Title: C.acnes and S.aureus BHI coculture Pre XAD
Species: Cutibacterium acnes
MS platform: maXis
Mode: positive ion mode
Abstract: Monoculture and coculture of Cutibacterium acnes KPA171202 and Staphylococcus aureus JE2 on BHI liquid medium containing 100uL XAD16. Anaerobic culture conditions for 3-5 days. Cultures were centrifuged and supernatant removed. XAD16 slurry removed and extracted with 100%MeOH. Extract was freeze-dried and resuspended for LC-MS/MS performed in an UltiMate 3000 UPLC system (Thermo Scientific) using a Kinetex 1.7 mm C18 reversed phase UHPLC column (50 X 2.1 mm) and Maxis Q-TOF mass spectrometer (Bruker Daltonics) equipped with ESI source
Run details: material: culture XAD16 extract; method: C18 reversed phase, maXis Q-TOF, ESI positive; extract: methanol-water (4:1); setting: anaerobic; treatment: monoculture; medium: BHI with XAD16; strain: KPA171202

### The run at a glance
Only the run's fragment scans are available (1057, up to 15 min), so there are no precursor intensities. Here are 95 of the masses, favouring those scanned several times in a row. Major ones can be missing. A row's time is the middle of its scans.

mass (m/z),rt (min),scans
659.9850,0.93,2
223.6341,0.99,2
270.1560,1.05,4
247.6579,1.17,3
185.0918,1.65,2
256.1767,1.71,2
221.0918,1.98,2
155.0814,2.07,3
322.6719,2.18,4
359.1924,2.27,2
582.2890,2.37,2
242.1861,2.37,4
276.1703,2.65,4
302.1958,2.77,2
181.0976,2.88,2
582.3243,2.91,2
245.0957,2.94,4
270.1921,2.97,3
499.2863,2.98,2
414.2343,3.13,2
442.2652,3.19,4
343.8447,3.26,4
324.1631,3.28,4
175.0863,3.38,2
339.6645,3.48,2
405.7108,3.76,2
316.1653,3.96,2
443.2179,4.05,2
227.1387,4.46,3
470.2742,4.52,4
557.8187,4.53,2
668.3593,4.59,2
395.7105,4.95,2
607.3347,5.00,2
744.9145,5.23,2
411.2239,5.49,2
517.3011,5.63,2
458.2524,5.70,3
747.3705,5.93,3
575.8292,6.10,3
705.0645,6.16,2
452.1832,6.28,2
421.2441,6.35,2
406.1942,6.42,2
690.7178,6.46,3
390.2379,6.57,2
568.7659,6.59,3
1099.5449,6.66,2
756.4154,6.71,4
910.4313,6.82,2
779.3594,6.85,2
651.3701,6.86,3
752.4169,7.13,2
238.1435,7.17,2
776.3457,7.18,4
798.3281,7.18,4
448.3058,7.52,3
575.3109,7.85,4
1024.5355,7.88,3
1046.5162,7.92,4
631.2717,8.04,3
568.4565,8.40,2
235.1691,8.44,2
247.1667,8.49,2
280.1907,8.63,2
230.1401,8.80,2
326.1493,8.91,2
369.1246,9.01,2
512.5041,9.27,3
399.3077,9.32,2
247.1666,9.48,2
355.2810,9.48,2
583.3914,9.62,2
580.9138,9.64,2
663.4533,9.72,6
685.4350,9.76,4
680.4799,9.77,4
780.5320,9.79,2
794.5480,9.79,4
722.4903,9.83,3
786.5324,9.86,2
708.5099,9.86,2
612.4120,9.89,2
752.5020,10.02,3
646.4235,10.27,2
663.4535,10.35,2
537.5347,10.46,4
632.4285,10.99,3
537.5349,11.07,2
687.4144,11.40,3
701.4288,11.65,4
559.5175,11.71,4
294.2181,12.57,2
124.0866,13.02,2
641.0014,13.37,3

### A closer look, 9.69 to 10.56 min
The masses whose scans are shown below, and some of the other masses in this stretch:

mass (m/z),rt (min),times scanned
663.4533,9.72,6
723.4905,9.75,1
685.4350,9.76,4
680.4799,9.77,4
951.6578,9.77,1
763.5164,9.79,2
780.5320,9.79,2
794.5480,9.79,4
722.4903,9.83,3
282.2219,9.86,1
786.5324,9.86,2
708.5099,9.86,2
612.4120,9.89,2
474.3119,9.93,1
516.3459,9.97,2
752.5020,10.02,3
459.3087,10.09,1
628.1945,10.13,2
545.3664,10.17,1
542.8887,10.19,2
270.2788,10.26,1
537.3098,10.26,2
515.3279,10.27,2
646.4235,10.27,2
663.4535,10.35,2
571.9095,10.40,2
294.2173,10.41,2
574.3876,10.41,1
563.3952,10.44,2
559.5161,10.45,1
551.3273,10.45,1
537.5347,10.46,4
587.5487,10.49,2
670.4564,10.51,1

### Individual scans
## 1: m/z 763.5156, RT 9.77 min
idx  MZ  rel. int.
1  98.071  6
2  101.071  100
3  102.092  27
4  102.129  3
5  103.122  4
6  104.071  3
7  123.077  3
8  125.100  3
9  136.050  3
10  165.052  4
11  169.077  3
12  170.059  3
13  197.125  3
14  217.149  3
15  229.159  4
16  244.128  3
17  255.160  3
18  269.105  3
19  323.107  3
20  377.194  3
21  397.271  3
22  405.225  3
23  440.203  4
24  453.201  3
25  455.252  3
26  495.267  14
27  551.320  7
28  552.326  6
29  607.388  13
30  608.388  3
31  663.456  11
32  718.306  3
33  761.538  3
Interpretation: Small ions: 102.092 C5H12NO+, 101.071 C4H9N2O+, 98.071 C4H8N3+.

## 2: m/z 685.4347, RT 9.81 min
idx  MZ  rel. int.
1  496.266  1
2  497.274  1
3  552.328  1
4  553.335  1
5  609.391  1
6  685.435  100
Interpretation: Ion formula probably C42H63NaO4P+. Another ion of the same compound would help confirm this.

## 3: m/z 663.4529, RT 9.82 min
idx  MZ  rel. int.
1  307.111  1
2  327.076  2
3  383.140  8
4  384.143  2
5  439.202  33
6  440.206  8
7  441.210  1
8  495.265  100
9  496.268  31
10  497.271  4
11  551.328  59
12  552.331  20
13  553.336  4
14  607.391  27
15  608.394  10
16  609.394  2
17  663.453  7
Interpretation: Level 2: Tris(2,4-di-tert-butylphenyl)phosphate | C42H63O4P | [M+H]+ | CC(C)(C)c1ccc(OP(=O)(Oc2ccc(C(C)(C)C)cc2C(C)(C)C)Oc2ccc(C(C)(C)C)cc2C(C)(C)C)c(C(C)(C)C)c1. (Organic acids and derivatives / Organic phosphoric acids and derivatives).
Fragment ions: m/z 663.453 precursor | m/z 607.391 C38H56O4P+ (loss of C4H8) | m/z 551.328 C34H48O4P+ | m/z 495.265 C30H40O4P+ | m/z 439.202 C26H32O4P+ | m/z 383.140 C22H24O4P+

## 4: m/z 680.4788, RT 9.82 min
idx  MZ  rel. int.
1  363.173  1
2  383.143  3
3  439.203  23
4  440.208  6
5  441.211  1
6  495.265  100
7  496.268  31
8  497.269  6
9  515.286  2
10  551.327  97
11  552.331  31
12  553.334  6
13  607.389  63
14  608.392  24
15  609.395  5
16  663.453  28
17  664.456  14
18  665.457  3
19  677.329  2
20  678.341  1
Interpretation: Elutes with scan 3, and the two masses fit one molecule, C42H63O4P, as [M+H]+ there and [M+NH4]+ here. Likely Tris(2,4-di-tert-butylphenyl)phosphate, CC(C)(C)c1ccc(OP(=O)(Oc2ccc(C(C)(C)C)cc2C(C)(C)C)Oc2ccc(C(C)(C)C)cc2C(C)(C)C)c(C(C)(C)C)c1 (C42H63O4P, [M+NH4]+). Likely class: Organic phosphoric acids and derivatives.
Fragment ions: m/z 663.453 C42H64O4P+ (loss of NH3) | m/z 607.389 C38H56O4P+ (loss of C4H11N) | m/z 551.327 C34H48O4P+ | m/z 495.265 C30H40O4P+ | m/z 439.203 C26H32O4P+
Chance of each structure for C42H63O4P [M+NH4]+: Tris(2,4-di-tert-butylphenyl)phosphate, CC(C)(C)c1ccc(OP(=O)(Oc2ccc(C(C)(C)C)cc2C(C)(C)C)Oc2ccc(C(C)(C)C)cc2C(C)(C)C)c(C(C)(C)C)c1: 0.80 | none of these: 0.20

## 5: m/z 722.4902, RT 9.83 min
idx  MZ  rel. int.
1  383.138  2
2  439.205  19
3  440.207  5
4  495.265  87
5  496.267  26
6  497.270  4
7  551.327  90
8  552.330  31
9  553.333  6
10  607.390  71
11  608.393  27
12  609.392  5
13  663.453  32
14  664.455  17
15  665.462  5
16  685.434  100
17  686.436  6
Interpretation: No confident match or formula.

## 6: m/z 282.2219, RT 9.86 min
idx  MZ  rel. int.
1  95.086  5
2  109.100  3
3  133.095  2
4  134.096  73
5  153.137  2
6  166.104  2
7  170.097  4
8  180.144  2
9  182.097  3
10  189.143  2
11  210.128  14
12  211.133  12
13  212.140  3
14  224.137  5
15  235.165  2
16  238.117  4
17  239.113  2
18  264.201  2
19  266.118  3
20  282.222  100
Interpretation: Ion C20H28N+, likely [M+H]+ of C20H27N; structure open. A better scan would help confirm this.
Fragment ions: m/z 282.222 precursor | m/z 210.128 C15H16N+ (loss of C5H12) | m/z 170.097 C12H12N+ | m/z 134.096 C9H12N+ | m/z 109.100 C8H13+ | m/z 95.086 C7H11+
Chance of each structure for C20H27N [M+H]+: N-phenyl-4-(2,4,4-trimethylpentan-2-yl)aniline, CC(C)(C)CC(C)(C)c1ccc(Nc2ccccc2)cc1: 0.17 | DBDPA, CC(C)(C)c1ccc(Nc2ccc(C(C)(C)C)cc2)cc1: 0.13 | N-butan-2-yl-2,4,6-trimethyl-N-(4-methylphenyl)aniline, CCC(C)N(c1ccc(C)cc1)c1c(C)cc(C)cc1C: 0.04 | none of these: 0.66

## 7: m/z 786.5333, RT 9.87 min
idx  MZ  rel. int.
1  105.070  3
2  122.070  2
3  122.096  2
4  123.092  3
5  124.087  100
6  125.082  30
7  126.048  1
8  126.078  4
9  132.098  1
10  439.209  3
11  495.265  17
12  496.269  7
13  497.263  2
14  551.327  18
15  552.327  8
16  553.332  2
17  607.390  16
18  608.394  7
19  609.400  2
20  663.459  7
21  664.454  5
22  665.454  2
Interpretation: Small ions: 125.082 C5H9N4+, 124.087 C6H10N3+.

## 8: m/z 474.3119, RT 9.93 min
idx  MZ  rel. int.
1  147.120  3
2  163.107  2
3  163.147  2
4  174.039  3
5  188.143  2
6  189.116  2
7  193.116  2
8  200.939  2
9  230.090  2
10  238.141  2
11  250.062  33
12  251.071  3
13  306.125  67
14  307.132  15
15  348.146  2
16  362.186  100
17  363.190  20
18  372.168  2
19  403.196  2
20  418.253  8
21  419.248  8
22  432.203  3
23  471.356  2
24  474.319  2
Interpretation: Ion formula probably C28H45NO3P+. Likely class: Benzene and substituted derivatives.
Fragment ions: m/z 362.186 C20H29NO3P+ | m/z 307.132 C16H22NO3P+• | m/z 306.125 C16H21NO3P+ | m/z 250.062 C12H13NO3P+
Chance of each structure for C28H44NO3P [M+H]+: CC(C)(C)c1ccc(OP(N)(=O)Oc2ccc(C(C)(C)C)cc2C(C)(C)C)c(C(C)(C)C)c1 (in silico): 0.18 | none of these: 0.82

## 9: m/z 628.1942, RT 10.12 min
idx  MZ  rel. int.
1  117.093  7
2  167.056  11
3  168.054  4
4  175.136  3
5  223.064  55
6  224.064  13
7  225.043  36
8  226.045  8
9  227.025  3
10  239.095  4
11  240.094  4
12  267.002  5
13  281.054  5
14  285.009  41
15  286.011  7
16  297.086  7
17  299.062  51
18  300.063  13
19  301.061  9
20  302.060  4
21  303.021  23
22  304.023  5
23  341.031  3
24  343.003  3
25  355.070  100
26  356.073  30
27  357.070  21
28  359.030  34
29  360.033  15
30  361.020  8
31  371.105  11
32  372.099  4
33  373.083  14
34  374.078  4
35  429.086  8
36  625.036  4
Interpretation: Reads as siloxane background ion.

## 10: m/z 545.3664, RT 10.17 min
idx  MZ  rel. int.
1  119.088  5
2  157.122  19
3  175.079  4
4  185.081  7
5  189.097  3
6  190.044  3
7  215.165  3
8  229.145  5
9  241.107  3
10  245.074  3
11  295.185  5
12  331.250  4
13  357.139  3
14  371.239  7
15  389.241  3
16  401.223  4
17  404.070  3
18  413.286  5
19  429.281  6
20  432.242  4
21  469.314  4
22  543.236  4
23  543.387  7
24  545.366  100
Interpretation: Ion formula probably C27H54NaO9+. Another ion of the same compound would help confirm this.

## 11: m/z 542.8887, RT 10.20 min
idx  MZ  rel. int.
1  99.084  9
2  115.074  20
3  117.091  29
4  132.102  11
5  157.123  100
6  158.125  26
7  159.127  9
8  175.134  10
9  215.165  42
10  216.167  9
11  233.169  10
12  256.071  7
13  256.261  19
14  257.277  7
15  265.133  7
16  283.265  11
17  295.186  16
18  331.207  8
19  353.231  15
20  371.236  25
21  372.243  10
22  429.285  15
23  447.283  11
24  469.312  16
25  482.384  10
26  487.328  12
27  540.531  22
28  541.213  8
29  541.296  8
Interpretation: Small ions: 132.102 C6H14NO2+, 117.091 C6H13O2+.

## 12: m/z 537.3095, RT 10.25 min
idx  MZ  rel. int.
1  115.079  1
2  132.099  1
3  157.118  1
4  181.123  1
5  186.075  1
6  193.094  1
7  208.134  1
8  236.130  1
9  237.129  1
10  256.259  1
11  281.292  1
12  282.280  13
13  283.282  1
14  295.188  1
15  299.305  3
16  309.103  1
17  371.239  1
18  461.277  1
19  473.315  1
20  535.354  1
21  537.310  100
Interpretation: Ion formula probably C31H47NaO4P+. Another ion of the same compound would help confirm this.

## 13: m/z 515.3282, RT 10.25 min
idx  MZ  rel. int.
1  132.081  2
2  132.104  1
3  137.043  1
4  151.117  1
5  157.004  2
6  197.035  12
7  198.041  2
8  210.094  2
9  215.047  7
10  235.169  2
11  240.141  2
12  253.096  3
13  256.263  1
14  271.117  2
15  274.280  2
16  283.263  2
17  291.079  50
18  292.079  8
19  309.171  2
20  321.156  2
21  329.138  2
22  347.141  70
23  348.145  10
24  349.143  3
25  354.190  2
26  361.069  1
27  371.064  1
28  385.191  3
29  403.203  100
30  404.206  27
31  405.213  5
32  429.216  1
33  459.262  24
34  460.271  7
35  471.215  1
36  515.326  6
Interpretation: Ion C31H48O4P+, likely [M+H]+ of C31H47O4P; structure open.
Fragment ions: m/z 515.326 precursor | m/z 403.203 C23H32O4P+ | m/z 347.141 C19H24O4P+ | m/z 291.079 C15H16O4P+ | m/z 215.047 C9H12O4P+
Chance of each structure for C31H47O4P [M+H]+: CC(=O)CP(=O)(Oc1ccc(C(C)(C)C)cc1C(C)(C)C)Oc1ccc(C(C)(C)C)cc1C(C)(C)C (in silico): 0.06 | CC(C)(C)c1cc2c(c(C(C)(C)C)c1)OP(=O)(O)Oc1c(cc(C(C)(C)C)cc1C(C)(C)C)CCC2: 0.06 | none of these: 0.88

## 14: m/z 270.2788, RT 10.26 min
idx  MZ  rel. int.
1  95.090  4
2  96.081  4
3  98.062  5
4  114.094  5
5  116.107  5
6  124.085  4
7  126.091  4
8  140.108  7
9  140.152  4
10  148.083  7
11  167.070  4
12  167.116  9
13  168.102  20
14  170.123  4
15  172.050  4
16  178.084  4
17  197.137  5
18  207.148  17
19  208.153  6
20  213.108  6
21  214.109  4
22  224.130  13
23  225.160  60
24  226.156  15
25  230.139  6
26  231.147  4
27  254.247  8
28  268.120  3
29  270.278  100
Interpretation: Ion formula probably C17H36NO+. Some main peaks are unassigned, so the spectrum may be mixed.

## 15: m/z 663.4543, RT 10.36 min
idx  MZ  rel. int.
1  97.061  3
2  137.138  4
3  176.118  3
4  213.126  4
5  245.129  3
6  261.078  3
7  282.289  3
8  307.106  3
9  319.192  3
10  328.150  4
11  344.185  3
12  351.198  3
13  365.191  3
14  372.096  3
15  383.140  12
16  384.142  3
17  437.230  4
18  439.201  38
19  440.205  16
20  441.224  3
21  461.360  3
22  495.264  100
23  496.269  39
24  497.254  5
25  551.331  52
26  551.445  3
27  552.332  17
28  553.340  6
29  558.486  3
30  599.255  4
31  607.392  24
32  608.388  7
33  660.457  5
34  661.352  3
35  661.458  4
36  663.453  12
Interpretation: Likely Tris(2,4-di-tert-butylphenyl)phosphate, CC(C)(C)c1ccc(OP(=O)(Oc2ccc(C(C)(C)C)cc2C(C)(C)C)Oc2ccc(C(C)(C)C)cc2C(C)(C)C)c(C(C)(C)C)c1 (C42H63O4P, [M+H]+). Likely class: Organic phosphoric acids and derivatives.
Fragment ions: m/z 663.453 precursor | m/z 607.392 C38H56O4P+ (loss of C4H8) | m/z 551.331 C34H48O4P+ | m/z 495.264 C30H40O4P+ | m/z 439.201 C26H32O4P+ | m/z 383.140 C22H24O4P+
Chance of each structure for C42H63O4P [M+H]+: Tris(2,4-di-tert-butylphenyl)phosphate, CC(C)(C)c1ccc(OP(=O)(Oc2ccc(C(C)(C)C)cc2C(C)(C)C)Oc2ccc(C(C)(C)C)cc2C(C)(C)C)c(C(C)(C)C)c1: 0.82 | none of these: 0.18

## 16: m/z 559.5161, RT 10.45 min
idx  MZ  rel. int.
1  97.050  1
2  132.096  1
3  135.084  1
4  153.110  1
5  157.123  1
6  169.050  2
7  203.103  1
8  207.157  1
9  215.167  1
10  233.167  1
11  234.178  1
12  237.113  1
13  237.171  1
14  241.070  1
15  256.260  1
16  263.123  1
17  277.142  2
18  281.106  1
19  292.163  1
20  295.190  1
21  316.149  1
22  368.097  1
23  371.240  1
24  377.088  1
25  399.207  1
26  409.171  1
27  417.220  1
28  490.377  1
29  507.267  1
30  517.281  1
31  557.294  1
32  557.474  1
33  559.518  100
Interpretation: Composition C34H68N2NaO2+; not identified further. Another ion of the same compound would help confirm this.

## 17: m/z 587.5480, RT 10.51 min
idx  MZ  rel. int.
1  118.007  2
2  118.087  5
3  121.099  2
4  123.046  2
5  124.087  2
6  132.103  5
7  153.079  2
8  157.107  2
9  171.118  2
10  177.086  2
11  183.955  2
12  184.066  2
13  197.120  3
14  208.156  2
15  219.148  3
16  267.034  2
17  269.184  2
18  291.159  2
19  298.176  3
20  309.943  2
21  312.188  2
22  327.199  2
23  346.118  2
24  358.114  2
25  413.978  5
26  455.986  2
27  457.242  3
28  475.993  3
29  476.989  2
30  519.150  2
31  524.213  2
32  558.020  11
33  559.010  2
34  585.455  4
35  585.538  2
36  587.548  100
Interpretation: Composition C36H72N2NaO2+; not identified further. Another ion of the same compound would help confirm this.

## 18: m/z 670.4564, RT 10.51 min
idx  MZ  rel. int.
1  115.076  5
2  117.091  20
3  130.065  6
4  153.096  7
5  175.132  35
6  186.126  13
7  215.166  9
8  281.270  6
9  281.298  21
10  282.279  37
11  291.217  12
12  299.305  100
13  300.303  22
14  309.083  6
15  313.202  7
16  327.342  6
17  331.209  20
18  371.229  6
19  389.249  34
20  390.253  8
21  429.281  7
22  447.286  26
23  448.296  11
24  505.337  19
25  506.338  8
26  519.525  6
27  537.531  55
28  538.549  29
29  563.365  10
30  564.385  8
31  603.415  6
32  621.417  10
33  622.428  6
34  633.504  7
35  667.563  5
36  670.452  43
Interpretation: Small ions: 130.065 C9H8N+, 117.091 C6H13O2+, 115.076 C6H11O2+.

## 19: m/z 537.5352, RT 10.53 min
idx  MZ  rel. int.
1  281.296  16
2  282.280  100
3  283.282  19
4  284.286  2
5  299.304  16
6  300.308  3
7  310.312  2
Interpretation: Tentatively N-[2-(hexadecanoylamino)ethyl]hexadecanamide, CCCCCCCCCCCCCCCC(=O)NCCNC(=O)CCCCCCCCCCCCCCC or a related isomer (C34H68N2O2, [M+H]+). Likely class: Fatty Acyls.
Fragment ions: m/z 299.304 C18H39N2O+ | m/z 282.280 C18H36NO+ | m/z 281.296 C18H37N2+

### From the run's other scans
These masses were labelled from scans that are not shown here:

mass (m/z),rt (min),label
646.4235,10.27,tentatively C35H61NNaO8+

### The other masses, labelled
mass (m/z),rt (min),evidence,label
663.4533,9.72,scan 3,"putatively Tris(2,4-di-tert-butylphenyl)phosphate, C42H63O4P [M+H]+, usually a lab contaminant"
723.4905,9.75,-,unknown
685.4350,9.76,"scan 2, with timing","probably [M+Na]+ of the molecule that gives 663.4533 (putatively Tris(2,4-di-tert-butylphenyl)phosphate), usually a lab contaminant"
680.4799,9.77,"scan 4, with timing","probably [M+NH4]+ of the molecule that gives 663.4533 (putatively Tris(2,4-di-tert-butylphenyl)phosphate), usually a lab contaminant"
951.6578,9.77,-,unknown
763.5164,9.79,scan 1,unknown
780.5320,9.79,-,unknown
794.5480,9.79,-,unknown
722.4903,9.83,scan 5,unknown
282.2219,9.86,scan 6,probably C20H27N [M+H]+
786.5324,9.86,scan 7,unknown
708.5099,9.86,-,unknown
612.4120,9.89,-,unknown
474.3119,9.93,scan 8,tentatively C28H45NO3P+
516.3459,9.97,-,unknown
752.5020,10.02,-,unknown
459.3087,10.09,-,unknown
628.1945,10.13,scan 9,probably a siloxane background ion
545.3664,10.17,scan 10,tentatively C27H54NaO9+
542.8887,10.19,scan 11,unknown
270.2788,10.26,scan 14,tentatively C17H36NO+ (the spectrum may be mixed)
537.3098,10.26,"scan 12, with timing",probably [M+Na]+ of the molecule that gives 515.3279 (C31H47O4P)
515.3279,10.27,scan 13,probably C31H47O4P [M+H]+
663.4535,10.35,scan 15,"likely Tris(2,4-di-tert-butylphenyl)phosphate, C42H63O4P [M+H]+, usually a lab contaminant"
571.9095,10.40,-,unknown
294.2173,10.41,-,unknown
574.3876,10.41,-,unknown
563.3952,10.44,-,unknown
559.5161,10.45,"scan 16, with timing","probably [M+Na]+ of the molecule that gives 537.5347 (tentatively N-[2-(hexadecanoylamino)ethyl]hexadecanamide or an isomer), usually a lab contaminant"
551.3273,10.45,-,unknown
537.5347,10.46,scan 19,"tentatively N-[2-(hexadecanoylamino)ethyl]hexadecanamide or an isomer, C34H68N2O2 [M+H]+, usually a lab contaminant"
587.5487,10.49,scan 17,probably C36H72N2NaO2+
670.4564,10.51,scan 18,unknown

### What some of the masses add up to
- At 9.72 min, 3 masses probably come from one molecule, putatively Tris(2,4-di-tert-butylphenyl)phosphate (C42H63O4P), usually a lab contaminant: 663.4533 [M+H]+, 685.4350 [M+Na]+ and 680.4799 [M+NH4]+.
- At 10.27 min, 2 masses probably come from one molecule, C31H47O4P: 515.3279 [M+H]+ and 537.3098 [M+Na]+.
- At 10.46 min, 2 masses probably come from one molecule, tentatively N-[2-(hexadecanoylamino)ethyl]hexadecanamide or an isomer (C34H68N2O2), usually a lab contaminant: 537.5347 [M+H]+ and 559.5161 [M+Na]+.